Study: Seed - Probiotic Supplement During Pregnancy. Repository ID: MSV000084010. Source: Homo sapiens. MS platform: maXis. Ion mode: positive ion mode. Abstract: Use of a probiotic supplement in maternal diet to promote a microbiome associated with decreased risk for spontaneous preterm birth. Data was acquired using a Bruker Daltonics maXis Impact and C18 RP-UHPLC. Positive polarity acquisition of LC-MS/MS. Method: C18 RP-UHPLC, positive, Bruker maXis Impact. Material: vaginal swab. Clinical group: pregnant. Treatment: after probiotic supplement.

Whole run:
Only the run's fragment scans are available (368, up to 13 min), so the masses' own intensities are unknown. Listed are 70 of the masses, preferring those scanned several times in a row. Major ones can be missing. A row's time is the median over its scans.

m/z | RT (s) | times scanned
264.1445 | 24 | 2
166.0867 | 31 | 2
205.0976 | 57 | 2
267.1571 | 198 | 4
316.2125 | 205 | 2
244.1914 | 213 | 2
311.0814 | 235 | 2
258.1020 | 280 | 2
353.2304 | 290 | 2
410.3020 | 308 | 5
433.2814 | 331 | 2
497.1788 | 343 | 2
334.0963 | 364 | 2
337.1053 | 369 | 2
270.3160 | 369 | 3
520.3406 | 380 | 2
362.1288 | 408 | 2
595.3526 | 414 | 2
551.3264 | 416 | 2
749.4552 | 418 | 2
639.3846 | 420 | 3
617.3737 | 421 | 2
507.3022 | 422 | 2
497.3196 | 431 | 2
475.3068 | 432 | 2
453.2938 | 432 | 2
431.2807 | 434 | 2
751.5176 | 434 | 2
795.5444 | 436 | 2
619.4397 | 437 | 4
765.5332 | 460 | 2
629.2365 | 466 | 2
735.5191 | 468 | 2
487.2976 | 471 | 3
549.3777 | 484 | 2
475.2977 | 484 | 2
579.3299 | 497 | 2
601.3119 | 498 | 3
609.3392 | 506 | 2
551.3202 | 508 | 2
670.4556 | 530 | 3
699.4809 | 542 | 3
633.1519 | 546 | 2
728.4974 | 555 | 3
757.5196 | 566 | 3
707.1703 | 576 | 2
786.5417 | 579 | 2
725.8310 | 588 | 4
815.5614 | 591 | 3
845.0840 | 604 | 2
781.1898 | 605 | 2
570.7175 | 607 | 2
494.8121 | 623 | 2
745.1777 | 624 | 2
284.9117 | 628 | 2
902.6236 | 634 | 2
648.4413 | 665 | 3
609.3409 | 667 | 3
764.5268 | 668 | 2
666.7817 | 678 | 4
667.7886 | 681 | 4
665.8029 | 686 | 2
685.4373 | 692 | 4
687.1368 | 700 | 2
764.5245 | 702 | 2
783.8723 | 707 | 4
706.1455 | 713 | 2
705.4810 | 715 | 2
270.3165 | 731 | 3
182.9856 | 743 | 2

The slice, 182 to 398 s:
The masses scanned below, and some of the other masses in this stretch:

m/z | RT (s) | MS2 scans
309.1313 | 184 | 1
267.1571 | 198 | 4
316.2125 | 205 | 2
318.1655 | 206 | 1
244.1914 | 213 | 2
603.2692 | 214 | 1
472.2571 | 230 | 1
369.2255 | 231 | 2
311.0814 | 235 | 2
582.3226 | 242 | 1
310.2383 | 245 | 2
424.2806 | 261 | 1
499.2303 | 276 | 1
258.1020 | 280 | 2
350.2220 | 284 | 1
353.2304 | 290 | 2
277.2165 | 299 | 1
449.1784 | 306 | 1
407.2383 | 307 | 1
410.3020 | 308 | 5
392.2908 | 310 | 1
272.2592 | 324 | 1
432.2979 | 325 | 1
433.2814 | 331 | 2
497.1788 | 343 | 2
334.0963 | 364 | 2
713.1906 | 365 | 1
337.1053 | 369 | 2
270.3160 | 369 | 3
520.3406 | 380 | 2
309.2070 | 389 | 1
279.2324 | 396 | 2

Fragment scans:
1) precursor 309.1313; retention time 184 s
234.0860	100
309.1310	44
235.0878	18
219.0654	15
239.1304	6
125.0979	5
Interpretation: Ion C14H22NaO6+, likely [M+Na]+ of C14H22O6; structure open. Estimated probability 0.97. Class: Benzene and substituted derivatives.
Structure candidates for C14H22O6 [M+Na]+, most likely first: COc1cc(CCCO)cc(OC)c1OC(CO)CO (48%); none of these (52%)
Peaks: 125.0979 C8H13O+; 239.1304 C13H19O4+ (CH3NaO2 lost); 309.1310 C14H22NaO6+ precursor

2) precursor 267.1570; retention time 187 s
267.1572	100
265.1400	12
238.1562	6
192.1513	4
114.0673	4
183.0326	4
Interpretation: Tentative composition C15H23O4+. A better scan would help confirm this.

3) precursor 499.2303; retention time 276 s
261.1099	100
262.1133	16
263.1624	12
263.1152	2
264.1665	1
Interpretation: Ion formula C26H36NaO8+; adduct and structure open. Estimated probability 0.94.

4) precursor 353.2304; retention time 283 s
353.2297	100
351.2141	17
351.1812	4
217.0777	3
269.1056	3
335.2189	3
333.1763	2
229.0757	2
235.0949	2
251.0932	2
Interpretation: Tentative composition C18H34NaO5+. A better scan would help confirm this.

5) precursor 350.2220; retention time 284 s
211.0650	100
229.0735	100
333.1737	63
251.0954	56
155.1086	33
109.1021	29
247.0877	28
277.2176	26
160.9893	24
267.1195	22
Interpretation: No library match. Formula: undetermined. Small ions: 109.1021 C8H13+.

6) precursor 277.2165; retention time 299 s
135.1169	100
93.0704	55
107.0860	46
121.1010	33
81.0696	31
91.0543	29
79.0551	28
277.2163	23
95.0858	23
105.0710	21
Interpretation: Ion formula C18H29O2+; adduct and structure open. Estimated probability 1.00.
Peaks: 79.0551 C6H7+; 81.0696 C6H9+; 91.0543 C7H7+; 93.0704 C7H9+; 95.0858 C7H11+; 105.0710 C8H9+; 107.0860 C8H11+; 121.1010 C9H13+; 135.1169 C10H15+; 277.2163 C18H29O2+ precursor

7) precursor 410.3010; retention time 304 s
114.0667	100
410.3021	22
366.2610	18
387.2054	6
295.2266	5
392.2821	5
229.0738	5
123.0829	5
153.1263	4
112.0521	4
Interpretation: Tentative composition C22H40N3O4+. This ion alone may not settle the call. Estimated probability 0.61.
Peaks: 114.0667 C4H8N3O+; 295.2266 C18H31O3+; 366.2610 C21H36NO4+ (CH4N2 lost); 410.3021 C22H40N3O4+ precursor

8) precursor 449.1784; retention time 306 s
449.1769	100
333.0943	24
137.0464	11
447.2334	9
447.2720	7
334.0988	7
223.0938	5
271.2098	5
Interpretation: Tentative composition C21H30NaO9+. A better scan would help confirm this. Estimated probability 0.72.
Peaks: 137.0464 C4H9O5+; 223.0938 C10H16NaO4+; 333.0943 C15H18NaO7+; 449.1769 C21H30NaO9+ precursor

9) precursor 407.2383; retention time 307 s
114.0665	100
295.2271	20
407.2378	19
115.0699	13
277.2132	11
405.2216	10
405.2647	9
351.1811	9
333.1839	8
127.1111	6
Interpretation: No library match. Tentative formulas, best first: C18H35N2O8+ 0.10.

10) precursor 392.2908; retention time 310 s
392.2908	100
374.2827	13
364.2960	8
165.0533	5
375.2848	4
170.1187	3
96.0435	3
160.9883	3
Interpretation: Ion C22H38N3O3+, likely [M+H]+ of C22H37N3O3; structure open. Estimated probability 0.88.
Peaks: 96.0435 C5H6NO+; 170.1187 C9H16NO2+; 364.2960 C21H38N3O2+ (CO lost); 374.2827 C22H36N3O2+ (H2O lost); 392.2908 C22H38N3O3+ precursor

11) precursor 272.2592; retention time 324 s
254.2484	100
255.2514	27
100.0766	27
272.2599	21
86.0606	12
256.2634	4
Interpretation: Ion C16H34NO2+, likely [M+H]+ of C16H33NO2; structure open. Estimated probability 0.81.
Structure candidates for C16H33NO2 [M+H]+, most likely first: CCCCCCCCCCCCN1CCOC(O)C1 (in silico) (11%); none of these (89%)
Peaks: 86.0606 C4H8NO+; 100.0766 C5H10NO+; 254.2484 C16H32NO+ (H2O lost); 272.2599 C16H34NO2+ precursor

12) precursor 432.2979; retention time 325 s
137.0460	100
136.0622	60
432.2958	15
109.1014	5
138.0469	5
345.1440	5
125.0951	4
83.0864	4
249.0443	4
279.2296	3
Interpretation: Ion C23H38N5O3+, likely [M+H]+ of C23H37N5O3; structure open. A better scan would help confirm this. Estimated probability 0.86.
Structure candidates for C23H37N5O3 [M+H]+, most likely first: O=C(O)CCCCCCCCCCCCCCCCC(=O)Nc1ncnc2nc[nH]c12 (in silico) (12%); none of these (88%)
Peaks: 109.1014 C8H13+; 136.0622 C5H6N5+; 137.0460 C5H5N4O+; 432.2958 C23H38N5O3+ precursor

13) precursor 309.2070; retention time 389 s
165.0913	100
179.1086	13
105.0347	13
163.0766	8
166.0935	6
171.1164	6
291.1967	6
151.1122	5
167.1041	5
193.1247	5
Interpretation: Formula only (level 4): ion C18H29O4+; adduct uncertain.
Peaks: 105.0347 C7H5O+; 151.1122 C10H15O+; 163.0766 C10H11O2+; 165.0913 C10H13O2+; 179.1086 C11H15O2+; 193.1247 C12H17O2+; 291.1967 C18H27O3+ (H2O lost)

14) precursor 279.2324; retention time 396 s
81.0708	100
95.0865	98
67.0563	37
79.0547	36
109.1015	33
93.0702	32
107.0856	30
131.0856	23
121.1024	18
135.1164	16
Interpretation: Ion formula C18H31O2+; adduct and structure open. Estimated probability 1.00. Class: Fatty Acyls.
Peaks: 67.0563 C5H7+; 79.0547 C6H7+; 81.0708 C6H9+; 93.0702 C7H9+; 95.0865 C7H11+; 107.0856 C8H11+; 109.1015 C8H13+; 121.1024 C9H13+; 131.0856 C10H11+; 135.1164 C10H15+

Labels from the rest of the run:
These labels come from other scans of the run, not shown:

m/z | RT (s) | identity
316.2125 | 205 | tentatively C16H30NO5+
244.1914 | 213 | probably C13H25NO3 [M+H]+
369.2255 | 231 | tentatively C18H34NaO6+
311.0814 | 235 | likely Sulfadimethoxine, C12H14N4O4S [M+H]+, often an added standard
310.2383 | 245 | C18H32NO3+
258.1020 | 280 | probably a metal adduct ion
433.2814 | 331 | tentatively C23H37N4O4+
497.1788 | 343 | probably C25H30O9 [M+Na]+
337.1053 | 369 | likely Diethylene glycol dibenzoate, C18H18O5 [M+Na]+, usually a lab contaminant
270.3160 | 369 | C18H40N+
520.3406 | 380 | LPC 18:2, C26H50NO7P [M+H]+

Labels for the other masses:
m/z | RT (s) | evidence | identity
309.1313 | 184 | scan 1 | probably C14H22O6 [M+Na]+
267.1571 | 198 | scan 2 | tentatively C15H23O4+
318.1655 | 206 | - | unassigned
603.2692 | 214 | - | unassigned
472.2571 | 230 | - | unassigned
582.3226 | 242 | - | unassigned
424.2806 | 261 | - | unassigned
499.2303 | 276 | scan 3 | C26H36NaO8+
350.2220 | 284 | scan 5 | unassigned
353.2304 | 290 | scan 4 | tentatively C18H34NaO5+
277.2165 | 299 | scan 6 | C18H29O2+
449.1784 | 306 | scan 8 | tentatively C21H30NaO9+
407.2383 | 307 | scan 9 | unassigned
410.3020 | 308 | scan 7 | tentatively C22H40N3O4+
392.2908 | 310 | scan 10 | probably C22H37N3O3 [M+H]+
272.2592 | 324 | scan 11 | probably C16H33NO2 [M+H]+
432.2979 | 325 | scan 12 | probably C23H37N5O3 [M+H]+
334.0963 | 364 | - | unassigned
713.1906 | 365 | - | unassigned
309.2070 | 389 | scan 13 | C18H29O4+
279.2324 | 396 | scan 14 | C18H31O2+